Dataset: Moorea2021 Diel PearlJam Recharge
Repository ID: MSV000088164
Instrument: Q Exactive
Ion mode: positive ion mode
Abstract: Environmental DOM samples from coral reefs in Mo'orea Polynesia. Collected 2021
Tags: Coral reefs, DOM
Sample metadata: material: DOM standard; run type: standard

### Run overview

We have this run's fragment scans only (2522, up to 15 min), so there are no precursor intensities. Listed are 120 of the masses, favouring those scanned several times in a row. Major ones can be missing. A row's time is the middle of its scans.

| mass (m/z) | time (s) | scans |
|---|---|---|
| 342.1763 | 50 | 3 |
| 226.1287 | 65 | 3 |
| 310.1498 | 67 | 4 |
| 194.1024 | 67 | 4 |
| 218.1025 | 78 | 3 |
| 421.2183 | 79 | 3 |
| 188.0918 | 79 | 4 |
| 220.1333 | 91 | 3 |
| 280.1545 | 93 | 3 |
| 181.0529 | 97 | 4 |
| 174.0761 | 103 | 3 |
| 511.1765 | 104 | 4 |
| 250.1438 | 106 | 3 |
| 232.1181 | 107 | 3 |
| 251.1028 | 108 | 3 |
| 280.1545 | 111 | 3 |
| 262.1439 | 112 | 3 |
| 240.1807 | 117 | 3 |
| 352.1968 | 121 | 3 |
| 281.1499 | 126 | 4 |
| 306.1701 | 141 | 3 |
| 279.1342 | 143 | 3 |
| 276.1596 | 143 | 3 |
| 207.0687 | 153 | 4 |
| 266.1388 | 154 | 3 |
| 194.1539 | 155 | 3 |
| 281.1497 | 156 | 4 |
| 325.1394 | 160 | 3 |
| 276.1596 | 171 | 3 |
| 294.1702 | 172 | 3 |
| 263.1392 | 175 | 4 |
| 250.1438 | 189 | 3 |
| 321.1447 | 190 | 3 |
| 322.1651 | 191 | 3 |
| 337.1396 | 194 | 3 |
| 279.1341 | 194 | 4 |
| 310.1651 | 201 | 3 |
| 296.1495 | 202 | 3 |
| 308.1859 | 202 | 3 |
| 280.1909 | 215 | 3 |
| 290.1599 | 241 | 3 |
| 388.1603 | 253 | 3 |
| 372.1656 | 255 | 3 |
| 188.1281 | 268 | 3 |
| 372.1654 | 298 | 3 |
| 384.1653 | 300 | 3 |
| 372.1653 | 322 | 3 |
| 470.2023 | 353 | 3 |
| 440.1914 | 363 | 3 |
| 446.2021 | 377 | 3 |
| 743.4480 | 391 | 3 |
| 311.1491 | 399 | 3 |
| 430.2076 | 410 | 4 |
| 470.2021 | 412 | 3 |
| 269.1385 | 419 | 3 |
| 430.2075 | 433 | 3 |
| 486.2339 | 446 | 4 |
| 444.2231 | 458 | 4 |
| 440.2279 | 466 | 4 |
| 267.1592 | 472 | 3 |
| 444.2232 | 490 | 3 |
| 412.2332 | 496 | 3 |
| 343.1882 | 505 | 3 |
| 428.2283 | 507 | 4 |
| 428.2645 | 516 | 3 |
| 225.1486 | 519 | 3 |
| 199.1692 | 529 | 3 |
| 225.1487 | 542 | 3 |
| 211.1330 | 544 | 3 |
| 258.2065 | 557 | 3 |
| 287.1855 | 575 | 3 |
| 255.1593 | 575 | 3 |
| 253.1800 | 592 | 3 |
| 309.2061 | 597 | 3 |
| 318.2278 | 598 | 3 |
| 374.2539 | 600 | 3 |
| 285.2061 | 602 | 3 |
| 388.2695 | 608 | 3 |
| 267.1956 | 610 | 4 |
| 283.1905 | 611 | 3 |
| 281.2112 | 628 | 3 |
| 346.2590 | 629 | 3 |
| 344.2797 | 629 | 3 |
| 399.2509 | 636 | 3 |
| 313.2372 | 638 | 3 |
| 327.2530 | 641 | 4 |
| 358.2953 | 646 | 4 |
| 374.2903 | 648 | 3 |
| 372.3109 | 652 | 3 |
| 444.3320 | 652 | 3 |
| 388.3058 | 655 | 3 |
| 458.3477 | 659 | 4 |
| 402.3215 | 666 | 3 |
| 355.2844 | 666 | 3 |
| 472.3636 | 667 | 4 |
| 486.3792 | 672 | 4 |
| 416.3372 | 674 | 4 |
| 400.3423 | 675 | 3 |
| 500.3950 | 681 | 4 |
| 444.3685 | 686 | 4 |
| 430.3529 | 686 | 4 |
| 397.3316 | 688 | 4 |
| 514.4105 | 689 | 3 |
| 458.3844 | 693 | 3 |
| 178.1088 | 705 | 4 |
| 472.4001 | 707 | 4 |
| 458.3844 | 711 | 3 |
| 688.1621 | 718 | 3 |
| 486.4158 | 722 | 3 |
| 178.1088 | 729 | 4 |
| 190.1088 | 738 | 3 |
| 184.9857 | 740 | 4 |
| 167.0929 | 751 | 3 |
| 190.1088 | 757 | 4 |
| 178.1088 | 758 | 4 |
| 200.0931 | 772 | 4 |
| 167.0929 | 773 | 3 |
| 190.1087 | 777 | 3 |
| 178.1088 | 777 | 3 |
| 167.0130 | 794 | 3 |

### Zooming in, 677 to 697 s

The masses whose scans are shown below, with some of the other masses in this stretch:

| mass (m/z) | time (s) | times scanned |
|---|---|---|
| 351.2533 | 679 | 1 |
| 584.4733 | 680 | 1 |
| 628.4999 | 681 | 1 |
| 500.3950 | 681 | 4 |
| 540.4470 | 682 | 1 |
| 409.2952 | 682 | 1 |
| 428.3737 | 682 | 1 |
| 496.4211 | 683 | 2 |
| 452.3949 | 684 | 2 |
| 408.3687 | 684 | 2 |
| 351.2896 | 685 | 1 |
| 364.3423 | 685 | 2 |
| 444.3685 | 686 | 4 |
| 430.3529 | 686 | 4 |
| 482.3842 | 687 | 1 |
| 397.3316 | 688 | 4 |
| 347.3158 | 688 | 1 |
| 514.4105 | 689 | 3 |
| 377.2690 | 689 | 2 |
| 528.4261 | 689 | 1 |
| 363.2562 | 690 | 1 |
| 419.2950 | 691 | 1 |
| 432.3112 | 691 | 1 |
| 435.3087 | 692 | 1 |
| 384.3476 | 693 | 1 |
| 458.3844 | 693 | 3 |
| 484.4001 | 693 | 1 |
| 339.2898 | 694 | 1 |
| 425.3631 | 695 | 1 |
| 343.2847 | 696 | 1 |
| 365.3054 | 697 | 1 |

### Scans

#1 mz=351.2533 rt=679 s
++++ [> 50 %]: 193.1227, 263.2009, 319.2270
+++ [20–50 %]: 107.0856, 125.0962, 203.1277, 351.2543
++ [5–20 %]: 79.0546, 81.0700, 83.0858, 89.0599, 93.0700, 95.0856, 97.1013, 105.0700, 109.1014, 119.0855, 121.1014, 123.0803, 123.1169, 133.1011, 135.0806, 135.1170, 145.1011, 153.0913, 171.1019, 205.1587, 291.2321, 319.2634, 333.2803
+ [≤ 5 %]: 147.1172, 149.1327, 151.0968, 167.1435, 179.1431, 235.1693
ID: Likely formula C21H34O4 ([M+H]+, ion C21H35O4+). Confidence 0.83.
Peak formulas, by exact mass:
  79.0546 C6H7+
  81.0700 C6H9+
  83.0858 C6H11+
  93.0700 C7H9+
  95.0856 C7H11+
  97.1013 C7H13+
  105.0700 C8H9+
  107.0856 C8H11+
  109.1014 C8H13+
  119.0855 C9H11+
  121.1014 C9H13+
  123.0803 C8H11O+
  123.1169 C9H15+
  125.0962 C8H13O+
  133.1011 C10H13+
  135.0806 C9H11O+
  135.1170 C10H15+
  145.1011 C11H13+
  147.1172 C11H15+
  149.1327 C11H17+
  151.0968 C6H15O4+
  153.0913 C9H13O2+ (loss of C12H22O2)
  167.1435 C11H19O+ (loss of C10H16O3)
  171.1019 C9H15O3+ (loss of C12H20O)
  179.1431 C12H19O+ (loss of C9H16O3)
  193.1227 C12H17O2+ (loss of C9H18O2)
  203.1277 C10H19O4+ (loss of C11H16)
  205.1587 C14H21O+ (loss of C7H14O3)
  235.1693 C15H23O2+ (loss of C6H12O2)
  263.2009 C17H27O2+ (loss of C4H8O2)
  291.2321 C19H31O2+ (loss of C2H4O2)
  319.2270 C20H31O3+ (loss of CH4O)
  351.2543 C21H35O4+ (precursor)

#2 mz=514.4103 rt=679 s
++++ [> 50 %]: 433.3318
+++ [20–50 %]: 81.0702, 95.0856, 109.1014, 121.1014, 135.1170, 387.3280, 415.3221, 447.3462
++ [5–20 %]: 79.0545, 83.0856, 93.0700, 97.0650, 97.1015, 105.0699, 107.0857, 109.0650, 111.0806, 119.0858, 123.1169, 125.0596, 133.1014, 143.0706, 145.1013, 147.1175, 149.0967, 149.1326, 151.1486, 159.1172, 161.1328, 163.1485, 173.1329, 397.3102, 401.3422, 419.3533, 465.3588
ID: Likely formula C29H52O6 ([M+NH4]+, ion C29H56NO6+). Confidence 0.99.
Peak formulas, by exact mass:
  79.0545 C6H7+
  81.0702 C6H9+
  83.0856 C6H11+
  93.0700 C7H9+
  95.0856 C7H11+
  97.0650 C6H9O+
  97.1015 C7H13+
  105.0699 C8H9+
  107.0857 C8H11+
  109.0650 C7H9O+
  109.1014 C8H13+
  111.0806 C7H11O+
  119.0858 C9H11+
  121.1014 C9H13+
  123.1169 C9H15+
  125.0596 C7H9O2+
  133.1014 C10H13+
  135.1170 C10H15+
  143.0706 C7H11O3+
  145.1013 C11H13+
  147.1175 C11H15+
  149.0967 C10H13O+
  149.1326 C11H17+
  151.1486 C11H19+
  159.1172 C12H15+
  161.1328 C12H17+
  163.1485 C12H19+
  173.1329 C13H17+
  397.3102 C27H41O2+
  401.3422 C27H45O2+
  415.3221 C27H43O3+
  419.3533 C27H47O3+
  433.3318 C27H45O4+
  447.3462 C28H47O4+
  465.3588 C28H49O5+

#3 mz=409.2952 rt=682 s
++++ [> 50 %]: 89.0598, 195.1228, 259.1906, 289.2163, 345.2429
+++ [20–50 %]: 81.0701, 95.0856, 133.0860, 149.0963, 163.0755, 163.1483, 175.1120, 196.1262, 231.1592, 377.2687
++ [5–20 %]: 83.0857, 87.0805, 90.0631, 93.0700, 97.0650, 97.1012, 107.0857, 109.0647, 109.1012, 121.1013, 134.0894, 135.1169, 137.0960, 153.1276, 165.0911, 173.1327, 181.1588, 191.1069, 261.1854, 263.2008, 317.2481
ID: Likely formula C24H40O5 ([M+H]+, ion C24H41O5+). Confidence 0.92.
Peak formulas, by exact mass:
  81.0701 C6H9+
  83.0857 C6H11+
  87.0805 C5H11O+
  93.0700 C7H9+
  95.0856 C7H11+
  97.0650 C6H9O+
  97.1012 C7H13+
  107.0857 C8H11+
  109.0647 C7H9O+
  109.1012 C8H13+
  121.1013 C9H13+
  135.1169 C10H15+
  137.0960 C9H13O+
  149.0963 C10H13O+
  153.1276 C10H17O+
  163.0755 C10H11O2+
  163.1483 C12H19+
  165.0911 C10H13O2+
  173.1327 C13H17+
  175.1120 C12H15O+
  181.1588 C12H21O+
  191.1069 C12H15O2+
  195.1228 C8H19O5+
  231.1592 C12H23O4+ (loss of C12H18O)
  259.1906 C14H27O4+ (loss of C10H14O)
  261.1854 C17H25O2+ (loss of C7H16O3)
  263.2008 C17H27O2+ (loss of C7H14O3)
  289.2163 C19H29O2+ (loss of C5H12O3)
  317.2481 C21H33O2+ (loss of C3H8O3)
  345.2429 C22H33O3+
  377.2687 C23H37O4+ (loss of CH4O)

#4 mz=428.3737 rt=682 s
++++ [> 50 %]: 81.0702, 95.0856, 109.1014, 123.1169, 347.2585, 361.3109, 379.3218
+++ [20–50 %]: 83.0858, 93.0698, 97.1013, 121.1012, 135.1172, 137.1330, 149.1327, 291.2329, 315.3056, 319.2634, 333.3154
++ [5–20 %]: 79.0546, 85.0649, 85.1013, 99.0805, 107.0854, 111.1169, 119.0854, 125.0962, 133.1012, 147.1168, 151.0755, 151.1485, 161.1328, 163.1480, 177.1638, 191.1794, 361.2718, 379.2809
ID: Likely formula C25H46O4 ([M+NH4]+, ion C25H50NO4+). Confidence 0.97.
Peak formulas, by exact mass:
  79.0546 C6H7+
  81.0702 C6H9+
  83.0858 C6H11+
  85.0649 C5H9O+
  85.1013 C6H13+
  93.0698 C7H9+
  95.0856 C7H11+
  97.1013 C7H13+
  99.0805 C6H11O+
  107.0854 C8H11+
  109.1014 C8H13+
  111.1169 C8H15+
  119.0854 C9H11+
  121.1012 C9H13+
  123.1169 C9H15+
  125.0962 C8H13O+
  133.1012 C10H13+
  135.1172 C10H15+
  137.1330 C10H17+
  147.1168 C11H15+
  149.1327 C11H17+
  151.0755 C9H11O2+
  151.1485 C11H19+
  161.1328 C12H17+
  163.1480 C12H19+
  177.1638 C13H21+
  191.1794 C14H23+
  315.3056 C23H39+
  333.3154 C23H41O+
  361.3109 C24H41O2+
  379.3218 C24H43O3+

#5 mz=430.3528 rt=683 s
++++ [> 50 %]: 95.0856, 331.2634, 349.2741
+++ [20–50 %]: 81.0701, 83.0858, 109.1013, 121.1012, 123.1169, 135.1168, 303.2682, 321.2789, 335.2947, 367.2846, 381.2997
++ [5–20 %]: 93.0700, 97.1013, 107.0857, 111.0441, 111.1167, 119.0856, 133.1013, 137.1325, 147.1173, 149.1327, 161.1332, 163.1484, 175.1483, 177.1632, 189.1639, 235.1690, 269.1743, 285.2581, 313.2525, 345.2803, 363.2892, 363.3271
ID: Likely formula C24H44O5 ([M+NH4]+, ion C24H48NO5+). Confidence 0.98.
Peak formulas, by exact mass:
  81.0701 C6H9+
  83.0858 C6H11+
  93.0700 C7H9+
  95.0856 C7H11+
  97.1013 C7H13+
  107.0857 C8H11+
  109.1013 C8H13+
  111.0441 C6H7O2+
  111.1167 C8H15+
  119.0856 C9H11+
  121.1012 C9H13+
  123.1169 C9H15+
  133.1013 C10H13+
  135.1168 C10H15+
  137.1325 C10H17+
  147.1173 C11H15+
  149.1327 C11H17+
  161.1332 C12H17+
  163.1484 C12H19+
  175.1483 C13H19+
  177.1632 C13H21+
  189.1639 C14H21+
  235.1690 C15H23O2+
  285.2581 C21H33+
  303.2682 C21H35O+
  313.2525 C22H33O+
  321.2789 C21H37O2+
  331.2634 C22H35O2+
  335.2947 C22H39O2+
  349.2741 C22H37O3+
  363.2892 C23H39O3+
  367.2846 C22H39O4+
  381.2997 C23H41O4+

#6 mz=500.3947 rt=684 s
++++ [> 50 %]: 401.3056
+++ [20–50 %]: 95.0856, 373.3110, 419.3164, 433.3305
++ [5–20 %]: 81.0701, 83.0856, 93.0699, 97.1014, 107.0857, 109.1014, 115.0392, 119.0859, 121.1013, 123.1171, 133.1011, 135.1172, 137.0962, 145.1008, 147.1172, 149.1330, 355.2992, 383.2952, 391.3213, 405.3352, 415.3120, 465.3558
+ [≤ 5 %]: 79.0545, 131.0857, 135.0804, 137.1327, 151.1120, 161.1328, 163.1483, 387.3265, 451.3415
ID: Likely formula C28H50O6 ([M+NH4]+, ion C28H54NO6+). Confidence 0.98.
Peak formulas, by exact mass:
  79.0545 C6H7+
  81.0701 C6H9+
  83.0856 C6H11+
  93.0699 C7H9+
  95.0856 C7H11+
  97.1014 C7H13+
  107.0857 C8H11+
  109.1014 C8H13+
  115.0392 C5H7O3+
  119.0859 C9H11+
  121.1013 C9H13+
  123.1171 C9H15+
  131.0857 C10H11+
  133.1011 C10H13+
  135.0804 C9H11O+
  135.1172 C10H15+
  137.0962 C9H13O+
  145.1008 C11H13+
  147.1172 C11H15+
  149.1330 C11H17+
  151.1120 C10H15O+
  161.1328 C12H17+
  163.1483 C12H19+
  355.2992 C25H39O+
  373.3110 C25H41O2+
  383.2952 C26H39O2+
  387.3265 C26H43O2+
  391.3213 C25H43O3+
  401.3056 C26H41O3+
  419.3164 C26H43O4+
  433.3305 C27H45O4+
  451.3415 C27H47O5+

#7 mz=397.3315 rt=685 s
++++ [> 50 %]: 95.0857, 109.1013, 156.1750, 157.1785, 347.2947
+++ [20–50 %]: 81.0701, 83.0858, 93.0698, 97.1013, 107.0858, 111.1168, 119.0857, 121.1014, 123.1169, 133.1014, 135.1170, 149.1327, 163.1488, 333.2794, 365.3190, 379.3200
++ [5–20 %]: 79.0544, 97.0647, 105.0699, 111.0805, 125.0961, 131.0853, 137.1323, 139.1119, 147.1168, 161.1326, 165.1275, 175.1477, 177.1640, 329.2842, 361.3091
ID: Likely formula C24H44O4 ([M+H]+, ion C24H45O4+). Confidence 0.82.
Peak formulas, by exact mass:
  79.0544 C6H7+
  81.0701 C6H9+
  83.0858 C6H11+
  93.0698 C7H9+
  95.0857 C7H11+
  97.0647 C6H9O+
  97.1013 C7H13+
  105.0699 C8H9+
  107.0858 C8H11+
  109.1013 C8H13+
  111.0805 C7H11O+
  111.1168 C8H15+
  119.0857 C9H11+
  121.1014 C9H13+
  123.1169 C9H15+
  125.0961 C8H13O+
  131.0853 C10H11+
  133.1014 C10H13+
  135.1170 C10H15+
  137.1323 C10H17+
  139.1119 C9H15O+
  147.1168 C11H15+
  149.1327 C11H17+
  161.1326 C12H17+
  163.1488 C12H19+
  165.1275 C11H17O+
  175.1477 C13H19+
  177.1640 C13H21+
  329.2842 C23H37O+
  333.2794 C22H37O2+
  347.2947 C23H39O2+
  379.3200 C24H43O3+ (loss of H2O)

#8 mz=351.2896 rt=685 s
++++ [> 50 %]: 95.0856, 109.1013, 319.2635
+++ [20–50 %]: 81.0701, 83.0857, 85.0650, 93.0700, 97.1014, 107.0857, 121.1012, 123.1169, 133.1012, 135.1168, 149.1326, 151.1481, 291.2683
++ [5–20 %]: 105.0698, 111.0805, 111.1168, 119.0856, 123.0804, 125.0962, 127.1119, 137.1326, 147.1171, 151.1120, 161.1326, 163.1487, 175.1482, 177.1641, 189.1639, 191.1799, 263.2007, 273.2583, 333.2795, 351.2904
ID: Ion formula C22H39O3+; adduct and structure open. Confidence 1.00.
Peak formulas, by exact mass:
  81.0701 C6H9+
  83.0857 C6H11+
  85.0650 C5H9O+
  93.0700 C7H9+
  95.0856 C7H11+
  97.1014 C7H13+
  105.0698 C8H9+
  107.0857 C8H11+
  109.1013 C8H13+
  111.0805 C7H11O+
  111.1168 C8H15+
  119.0856 C9H11+
  121.1012 C9H13+
  123.0804 C8H11O+
  123.1169 C9H15+
  125.0962 C8H13O+
  127.1119 C8H15O+
  133.1012 C10H13+
  135.1168 C10H15+
  137.1326 C10H17+
  147.1171 C11H15+
  149.1326 C11H17+
  151.1120 C10H15O+
  151.1481 C11H19+
  161.1326 C12H17+ (loss of C10H22O3)
  163.1487 C12H19+ (loss of C10H20O3)
  175.1482 C13H19+ (loss of C9H20O3)
  177.1641 C13H21+ (loss of C9H18O3)
  189.1639 C14H21+ (loss of C8H18O3)
  191.1799 C14H23+ (loss of C8H16O3)
  263.2007 C17H27O2+ (loss of C5H12O)
  273.2583 C20H33+ (loss of C2H6O3)
  291.2683 C20H35O+ (loss of C2H4O2)
  319.2635 C21H35O2+ (loss of CH4O)
  333.2795 C22H37O2+ (loss of H2O)
  351.2904 C22H39O3+ (precursor)

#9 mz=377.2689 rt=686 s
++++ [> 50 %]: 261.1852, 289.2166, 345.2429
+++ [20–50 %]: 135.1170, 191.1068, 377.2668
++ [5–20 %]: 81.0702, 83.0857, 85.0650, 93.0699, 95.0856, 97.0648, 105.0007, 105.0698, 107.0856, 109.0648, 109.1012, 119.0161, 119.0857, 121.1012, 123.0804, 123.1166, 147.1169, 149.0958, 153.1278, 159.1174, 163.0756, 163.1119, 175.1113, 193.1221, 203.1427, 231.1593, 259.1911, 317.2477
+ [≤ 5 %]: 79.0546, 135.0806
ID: Likely formula C23H36O4 ([M+H]+, ion C23H37O4+). Confidence 0.93.
Peak formulas, by exact mass:
  79.0546 C6H7+
  81.0702 C6H9+
  83.0857 C6H11+
  85.0650 C5H9O+
  93.0699 C7H9+
  95.0856 C7H11+
  97.0648 C6H9O+
  105.0698 C8H9+
  107.0856 C8H11+
  109.0648 C7H9O+
  109.1012 C8H13+
  119.0857 C9H11+
  121.1012 C9H13+
  123.0804 C8H11O+
  123.1166 C9H15+
  135.0806 C9H11O+
  135.1170 C10H15+
  147.1169 C11H15+
  149.0958 C10H13O+
  153.1278 C10H17O+
  159.1174 C12H15+
  163.0756 C10H11O2+
  163.1119 C11H15O+
  175.1113 C12H15O+
  191.1068 C12H15O2+ (loss of C11H22O2)
  193.1221 C12H17O2+ (loss of C11H20O2)
  203.1427 C14H19O+ (loss of C9H18O3)
  231.1593 C12H23O4+ (loss of C11H14)
  259.1911 C14H27O4+ (loss of C9H10)
  261.1852 C17H25O2+ (loss of C6H12O2)
  289.2166 C19H29O2+ (loss of C4H8O2)
  317.2477 C21H33O2+ (loss of C2H4O2)
  345.2429 C22H33O3+ (loss of CH4O)
  377.2668 C23H37O4+ (precursor)

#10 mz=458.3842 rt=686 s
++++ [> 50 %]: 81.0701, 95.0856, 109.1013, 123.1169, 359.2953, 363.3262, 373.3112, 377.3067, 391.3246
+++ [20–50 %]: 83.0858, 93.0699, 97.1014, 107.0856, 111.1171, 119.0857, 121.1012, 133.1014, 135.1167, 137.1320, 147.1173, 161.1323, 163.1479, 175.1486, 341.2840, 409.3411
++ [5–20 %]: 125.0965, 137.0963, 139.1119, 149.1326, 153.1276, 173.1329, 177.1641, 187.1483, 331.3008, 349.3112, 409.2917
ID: Likely formula C26H48O5 ([M+NH4]+, ion C26H52NO5+). Confidence 0.97.
Peak formulas, by exact mass:
  81.0701 C6H9+
  83.0858 C6H11+
  93.0699 C7H9+
  95.0856 C7H11+
  97.1014 C7H13+
  107.0856 C8H11+
  109.1013 C8H13+
  111.1171 C8H15+
  119.0857 C9H11+
  121.1012 C9H13+
  123.1169 C9H15+
  125.0965 C8H13O+
  133.1014 C10H13+
  135.1167 C10H15+
  137.0963 C9H13O+
  137.1320 C10H17+
  139.1119 C9H15O+
  147.1173 C11H15+
  149.1326 C11H17+
  153.1276 C10H17O+
  161.1323 C12H17+
  163.1479 C12H19+
  173.1329 C13H17+
  175.1486 C13H19+
  177.1641 C13H21+
  187.1483 C14H19+
  331.3008 C23H39O+
  341.2840 C24H37O+
  349.3112 C23H41O2+
  359.2953 C24H39O2+
  363.3262 C24H43O2+
  373.3112 C25H41O2+

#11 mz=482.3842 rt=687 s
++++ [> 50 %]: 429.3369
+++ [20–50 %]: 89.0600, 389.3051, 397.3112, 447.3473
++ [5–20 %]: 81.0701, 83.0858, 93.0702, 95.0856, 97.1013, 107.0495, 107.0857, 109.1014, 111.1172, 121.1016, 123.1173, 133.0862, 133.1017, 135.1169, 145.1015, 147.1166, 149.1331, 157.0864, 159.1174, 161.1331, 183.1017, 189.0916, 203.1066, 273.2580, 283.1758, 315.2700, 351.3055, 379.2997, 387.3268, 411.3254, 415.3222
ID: Likely formula C28H48O5 ([M+NH4]+, ion C28H52NO5+). Confidence 0.97.
Peak formulas, by exact mass:
  81.0701 C6H9+
  83.0858 C6H11+
  93.0702 C7H9+
  95.0856 C7H11+
  97.1013 C7H13+
  107.0495 C7H7O+
  107.0857 C8H11+
  109.1014 C8H13+
  111.1172 C8H15+
  121.1016 C9H13+
  123.1173 C9H15+
  133.1017 C10H13+
  135.1169 C10H15+
  145.1015 C11H13+
  147.1166 C11H15+
  149.1331 C11H17+
  157.0864 C8H13O3+
  159.1174 C12H15+
  161.1331 C12H17+
  183.1017 C10H15O3+
  189.0916 C12H13O2+
  203.1066 C13H15O2+
  273.2580 C20H33+
  351.3055 C26H39+
  379.2997 C27H39O+
  387.3268 C26H43O2+
  389.3051 C25H41O3+
  397.3112 C27H41O2+
  411.3254 C28H43O2+
  415.3222 C27H43O3+
  429.3369 C28H45O3+ (loss of 2 H2O + NH3)
  447.3473 C28H47O4+ (loss of H2O + NH3)

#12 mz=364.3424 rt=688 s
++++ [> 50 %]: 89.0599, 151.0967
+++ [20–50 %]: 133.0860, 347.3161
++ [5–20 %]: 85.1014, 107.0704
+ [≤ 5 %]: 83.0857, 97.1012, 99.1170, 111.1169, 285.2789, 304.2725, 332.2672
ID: Tentatively 2-[2-(2-tetradecoxyethoxy)ethoxy]ethanol, CCCCCCCCCCCCCCOCCOCCOCCO or a related isomer (C20H42O4, [M+NH4]+). Confidence 0.61. Likely class: Organooxygen compounds.
Peak formulas, by exact mass:
  85.1014 C6H13+
  107.0704 C4H11O3+
  151.0967 C6H15O4+
  347.3161 C20H43O4+ (loss of NH3)

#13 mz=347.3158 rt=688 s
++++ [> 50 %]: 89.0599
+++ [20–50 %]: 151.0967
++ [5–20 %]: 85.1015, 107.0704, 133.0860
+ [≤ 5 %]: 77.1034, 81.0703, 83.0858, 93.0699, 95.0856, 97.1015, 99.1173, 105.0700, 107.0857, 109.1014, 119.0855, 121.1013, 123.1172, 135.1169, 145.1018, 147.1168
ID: Comes out with scan 12, and the two masses fit one molecule, C20H42O4, as [M+NH4]+ there and [M+H]+ here. The ion is then C20H43O4+.
Peak formulas, by exact mass:
  81.0703 C6H9+
  83.0858 C6H11+
  85.1015 C6H13+
  95.0856 C7H11+
  107.0704 C4H11O3+
  151.0967 C6H15O4+ (loss of C14H28)

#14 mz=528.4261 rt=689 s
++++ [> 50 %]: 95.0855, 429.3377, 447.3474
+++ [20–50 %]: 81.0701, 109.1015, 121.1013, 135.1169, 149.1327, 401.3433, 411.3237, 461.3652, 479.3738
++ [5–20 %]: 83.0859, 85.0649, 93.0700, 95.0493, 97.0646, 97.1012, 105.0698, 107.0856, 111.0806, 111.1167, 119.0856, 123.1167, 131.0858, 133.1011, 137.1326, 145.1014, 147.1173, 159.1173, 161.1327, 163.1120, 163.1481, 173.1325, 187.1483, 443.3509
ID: Likely formula C30H54O6 ([M+NH4]+, ion C30H58NO6+). Confidence 0.98.
Peak formulas, by exact mass:
  81.0701 C6H9+
  83.0859 C6H11+
  85.0649 C5H9O+
  93.0700 C7H9+
  95.0493 C6H7O+
  95.0855 C7H11+
  97.0646 C6H9O+
  97.1012 C7H13+
  105.0698 C8H9+
  107.0856 C8H11+
  109.1015 C8H13+
  111.0806 C7H11O+
  111.1167 C8H15+
  119.0856 C9H11+
  121.1013 C9H13+
  123.1167 C9H15+
  131.0858 C10H11+
  133.1011 C10H13+
  135.1169 C10H15+
  137.1326 C10H17+
  145.1014 C11H13+
  147.1173 C11H15+
  149.1327 C11H17+
  159.1173 C12H15+
  161.1327 C12H17+
  163.1120 C11H15O+
  163.1481 C12H19+
  173.1325 C13H17+
  187.1483 C14H19+
  429.3377 C28H45O3+
  447.3474 C28H47O4+
  479.3738 C29H51O5+

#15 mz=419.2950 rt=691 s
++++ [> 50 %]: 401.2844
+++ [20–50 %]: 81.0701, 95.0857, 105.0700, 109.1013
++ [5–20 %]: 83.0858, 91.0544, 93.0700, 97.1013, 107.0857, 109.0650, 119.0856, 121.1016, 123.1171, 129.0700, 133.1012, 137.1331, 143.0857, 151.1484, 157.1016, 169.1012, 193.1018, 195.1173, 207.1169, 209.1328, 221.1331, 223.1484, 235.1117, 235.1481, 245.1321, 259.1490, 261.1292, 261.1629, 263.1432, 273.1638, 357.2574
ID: Ion formula C29H39O2+; adduct and structure open. Confidence 0.91.
Peak formulas, by exact mass:
  81.0701 C6H9+
  83.0858 C6H11+
  91.0544 C7H7+
  93.0700 C7H9+
  95.0857 C7H11+
  97.1013 C7H13+
  105.0700 C8H9+
  107.0857 C8H11+
  109.0650 C7H9O+
  109.1013 C8H13+
  119.0856 C9H11+
  121.1016 C9H13+
  123.1171 C9H15+
  129.0700 C10H9+
  133.1012 C10H13+
  137.1331 C10H17+
  143.0857 C11H11+
  151.1484 C11H19+
  157.1016 C12H13+
  169.1012 C13H13+
  193.1018 C15H13+
  195.1173 C15H15+
  207.1169 C16H15+
  209.1328 C16H17+
  221.1331 C17H17+ (loss of C12H22O2)
  223.1484 C17H19+ (loss of C12H20O2)
  235.1117 C17H15O+ (loss of C12H24O)
  235.1481 C18H19+ (loss of C11H20O2)
  245.1321 C19H17+ (loss of C10H22O2)
  259.1490 C20H19+ (loss of C9H20O2)
  263.1432 C19H19O+ (loss of C10H20O)
  273.1638 C21H21+ (loss of C8H18O2)
  357.2574 C27H33+ (loss of C2H6O2)
  401.2844 C29H37O+ (loss of H2O)

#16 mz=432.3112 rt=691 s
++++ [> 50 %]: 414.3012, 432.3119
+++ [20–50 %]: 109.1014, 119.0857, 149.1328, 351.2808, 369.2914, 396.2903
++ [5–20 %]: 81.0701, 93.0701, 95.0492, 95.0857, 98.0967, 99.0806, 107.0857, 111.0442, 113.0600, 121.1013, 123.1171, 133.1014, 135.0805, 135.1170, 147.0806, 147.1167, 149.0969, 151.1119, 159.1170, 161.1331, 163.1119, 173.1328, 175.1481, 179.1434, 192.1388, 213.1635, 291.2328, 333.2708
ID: Ion formula C26H42NO4+; adduct and structure open. Confidence 0.97.
Peak formulas, by exact mass:
  81.0701 C6H9+
  93.0701 C7H9+
  95.0492 C6H7O+
  95.0857 C7H11+
  98.0967 C6H12N+
  99.0806 C6H11O+
  107.0857 C8H11+
  109.1014 C8H13+
  111.0442 C6H7O2+
  113.0600 C6H9O2+
  119.0857 C9H11+
  121.1013 C9H13+
  123.1171 C9H15+
  133.1014 C10H13+
  135.0805 C9H11O+
  135.1170 C10H15+
  147.0806 C10H11O+
  147.1167 C11H15+
  149.0969 C10H13O+
  149.1328 C11H17+
  151.1119 C10H15O+
  159.1170 C12H15+
  161.1331 C12H17+
  163.1119 C11H15O+
  173.1328 C13H17+
  175.1481 C13H19+
  179.1434 C12H19O+
  192.1388 C12H18NO+
  213.1635 C16H21+
  291.2328 C19H31O2+ (loss of C7H11NO2)
  396.2903 C26H38NO2+ (loss of 2 H2O)
  414.3012 C26H40NO3+ (loss of H2O)
  432.3119 C26H42NO4+ (precursor)

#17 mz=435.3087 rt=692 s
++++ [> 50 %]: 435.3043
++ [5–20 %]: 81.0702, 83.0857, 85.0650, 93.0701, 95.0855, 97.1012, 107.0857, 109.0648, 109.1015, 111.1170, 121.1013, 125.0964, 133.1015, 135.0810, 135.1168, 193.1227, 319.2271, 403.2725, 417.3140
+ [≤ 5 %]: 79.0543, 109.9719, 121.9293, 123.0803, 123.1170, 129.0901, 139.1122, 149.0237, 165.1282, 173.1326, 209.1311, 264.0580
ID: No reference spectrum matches. Tentative formulas, best first: C24H44NaO5+ 0.10. Small ions: 173.1326 C13H17+, 139.1122 C9H15O+, 135.1168 C10H15+, 135.0810 C9H11O+, 133.1015 C10H13+, 125.0964 C8H13O+, 123.1170 C9H15+, 123.0803 C8H11O+, 121.1013 C9H13+, 111.1170 C8H15+, 109.1015 C8H13+, 109.0648 C7H9O+, 107.0857 C8H11+, 97.1012 C7H13+, 95.0855 C7H11+, 93.0701 C7H9+, 85.0650 C5H9O+, 83.0857 C6H11+, 81.0702 C6H9+, 79.0543 C6H7+.

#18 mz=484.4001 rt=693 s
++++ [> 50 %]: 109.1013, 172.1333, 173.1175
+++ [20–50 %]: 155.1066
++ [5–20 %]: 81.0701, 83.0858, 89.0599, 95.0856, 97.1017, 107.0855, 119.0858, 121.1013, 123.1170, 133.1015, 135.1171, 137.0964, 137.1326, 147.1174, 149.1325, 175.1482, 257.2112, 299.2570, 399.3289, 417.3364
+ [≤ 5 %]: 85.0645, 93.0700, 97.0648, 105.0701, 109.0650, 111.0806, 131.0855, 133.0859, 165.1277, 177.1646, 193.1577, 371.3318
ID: Best ion formula, uncertain: C28H54NO5+. Confidence 0.90.
Peak formulas, by exact mass:
  81.0701 C6H9+
  83.0858 C6H11+
  93.0700 C7H9+
  95.0856 C7H11+
  97.0648 C6H9O+
  97.1017 C7H13+
  105.0701 C8H9+
  107.0855 C8H11+
  109.1013 C8H13+
  111.0806 C7H11O+
  119.0858 C9H11+
  121.1013 C9H13+
  123.1170 C9H15+
  131.0855 C10H11+
  133.1015 C10H13+
  135.1171 C10H15+
  137.0964 C9H13O+
  137.1326 C10H17+
  147.1174 C11H15+
  149.1325 C11H17+
  155.1066 C9H15O2+
  172.1333 C9H18NO2+
  173.1175 C9H17O3+
  175.1482 C13H19+
  257.2112 C15H29O3+
  417.3364 C27H45O3+

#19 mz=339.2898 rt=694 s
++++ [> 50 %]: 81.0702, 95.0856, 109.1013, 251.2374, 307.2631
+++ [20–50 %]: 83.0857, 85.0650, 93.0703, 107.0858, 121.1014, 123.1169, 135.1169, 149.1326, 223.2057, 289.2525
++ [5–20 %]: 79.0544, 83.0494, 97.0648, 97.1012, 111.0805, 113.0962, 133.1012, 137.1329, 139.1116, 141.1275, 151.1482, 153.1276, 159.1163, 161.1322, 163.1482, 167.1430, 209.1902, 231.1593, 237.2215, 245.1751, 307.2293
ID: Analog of FA 16:1 methyl ester; mass difference +70.0419, +C4H6O. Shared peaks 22, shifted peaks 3. Ion C21H39O3+, neutral C21H38O3. The link is tentative.
Peak formulas, by exact mass:
  81.0702 C6H9+
  83.0494 C5H7O+
  83.0857 C6H11+
  93.0703 C7H9+
  95.0856 C7H11+
  97.0648 C6H9O+
  97.1012 C7H13+
  107.0858 C8H11+
  109.1013 C8H13+
  111.0805 C7H11O+
  121.1014 C9H13+
  123.1169 C9H15+
  135.1169 C10H15+
  137.1329 C10H17+
  139.1116 C9H15O+
  149.1326 C11H17+ (loss of C10H22O3)
  153.1276 C10H17O+ (loss of C11H22O2)
  163.1482 C12H19+ (loss of C9H20O3)
  167.1430 C11H19O+ (loss of C10H20O2)
  209.1902 C14H25O+ (loss of C7H14O2)
  237.2215 C16H29O+ (loss of C5H10O2)
  289.2525 C20H33O+
  307.2631 C20H35O2+ (loss of CH4O)

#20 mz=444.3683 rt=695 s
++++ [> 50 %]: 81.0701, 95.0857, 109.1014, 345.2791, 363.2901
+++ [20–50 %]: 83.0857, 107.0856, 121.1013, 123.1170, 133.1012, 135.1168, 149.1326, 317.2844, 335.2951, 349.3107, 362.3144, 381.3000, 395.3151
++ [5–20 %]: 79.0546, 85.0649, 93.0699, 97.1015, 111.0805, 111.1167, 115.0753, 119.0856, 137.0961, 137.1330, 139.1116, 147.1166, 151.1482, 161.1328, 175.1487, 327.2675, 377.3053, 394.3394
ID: Likely formula C25H46O5 ([M+NH4]+, ion C25H50NO5+). Confidence 0.98.
Peak formulas, by exact mass:
  79.0546 C6H7+
  81.0701 C6H9+
  83.0857 C6H11+
  85.0649 C5H9O+
  93.0699 C7H9+
  95.0857 C7H11+
  97.1015 C7H13+
  107.0856 C8H11+
  109.1014 C8H13+
  111.0805 C7H11O+
  111.1167 C8H15+
  115.0753 C6H11O2+
  119.0856 C9H11+
  121.1013 C9H13+
  123.1170 C9H15+
  133.1012 C10H13+
  135.1168 C10H15+
  137.0961 C9H13O+
  137.1330 C10H17+
  139.1116 C9H15O+
  147.1166 C11H15+
  149.1326 C11H17+
  151.1482 C11H19+
  161.1328 C12H17+
  175.1487 C13H19+
  317.2844 C22H37O+
  335.2951 C22H39O2+
  345.2791 C23H37O2+
  349.3107 C23H41O2+
  363.2901 C23H39O3+
  377.3053 C24H41O3+
  381.3000 C23H41O4+
  395.3151 C24H43O4+

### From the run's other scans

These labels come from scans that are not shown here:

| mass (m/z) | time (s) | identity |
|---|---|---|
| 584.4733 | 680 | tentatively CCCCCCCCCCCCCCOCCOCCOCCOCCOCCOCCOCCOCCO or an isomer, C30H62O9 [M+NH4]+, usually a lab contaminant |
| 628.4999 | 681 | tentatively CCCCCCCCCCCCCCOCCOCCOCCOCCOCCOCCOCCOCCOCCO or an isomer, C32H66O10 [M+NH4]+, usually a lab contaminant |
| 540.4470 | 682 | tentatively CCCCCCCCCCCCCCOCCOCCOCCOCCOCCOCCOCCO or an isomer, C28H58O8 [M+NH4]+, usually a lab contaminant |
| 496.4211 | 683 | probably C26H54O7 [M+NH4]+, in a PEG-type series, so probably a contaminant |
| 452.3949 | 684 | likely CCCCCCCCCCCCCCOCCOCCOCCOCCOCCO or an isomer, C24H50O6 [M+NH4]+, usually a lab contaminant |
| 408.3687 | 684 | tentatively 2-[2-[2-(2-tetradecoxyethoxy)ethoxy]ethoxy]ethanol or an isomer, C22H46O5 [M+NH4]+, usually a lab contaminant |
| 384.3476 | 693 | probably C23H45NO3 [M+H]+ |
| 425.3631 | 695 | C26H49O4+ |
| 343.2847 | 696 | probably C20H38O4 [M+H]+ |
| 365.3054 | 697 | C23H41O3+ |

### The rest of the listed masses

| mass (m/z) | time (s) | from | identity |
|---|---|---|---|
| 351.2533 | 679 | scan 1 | probably C21H34O4 [M+H]+ |
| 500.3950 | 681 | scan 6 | probably C28H50O6 [M+NH4]+ |
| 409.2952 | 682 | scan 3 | probably C24H40O5 [M+H]+ |
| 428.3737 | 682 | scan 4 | probably C25H46O4 [M+NH4]+ |
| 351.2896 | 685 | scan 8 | C22H39O3+ |
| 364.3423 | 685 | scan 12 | tentatively 2-[2-(2-tetradecoxyethoxy)ethoxy]ethanol or an isomer, C20H42O4 [M+NH4]+, usually a lab contaminant |
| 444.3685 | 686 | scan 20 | probably C25H46O5 [M+NH4]+ |
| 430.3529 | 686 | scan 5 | probably C24H44O5 [M+NH4]+ |
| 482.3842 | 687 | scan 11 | probably C28H48O5 [M+NH4]+ |
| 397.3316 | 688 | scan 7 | probably C24H44O4 [M+H]+ |
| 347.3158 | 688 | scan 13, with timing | probably [M+H]+ of the molecule that gives 364.3423 (tentatively 2-[2-(2-tetradecoxyethoxy)ethoxy]ethanol or an isomer), usually a lab contaminant |
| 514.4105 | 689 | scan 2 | probably C29H52O6 [M+NH4]+ |
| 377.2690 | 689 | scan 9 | probably C23H36O4 [M+H]+ |
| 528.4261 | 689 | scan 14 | probably C30H54O6 [M+NH4]+ |
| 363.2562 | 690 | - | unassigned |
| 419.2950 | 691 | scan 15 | C29H39O2+ |
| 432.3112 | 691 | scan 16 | C26H42NO4+ |
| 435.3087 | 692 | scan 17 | unassigned |
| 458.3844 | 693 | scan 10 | probably C26H48O5 [M+NH4]+ |
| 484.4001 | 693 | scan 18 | tentatively C28H54NO5+ |
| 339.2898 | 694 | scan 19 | C21H39O3+ |

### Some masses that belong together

- At 685 s, 2 masses probably come from one molecule, tentatively 2-[2-(2-tetradecoxyethoxy)ethoxy]ethanol or an isomer (C20H42O4), usually a lab contaminant: 364.3423 [M+NH4]+ and 347.3158 [M+H]+.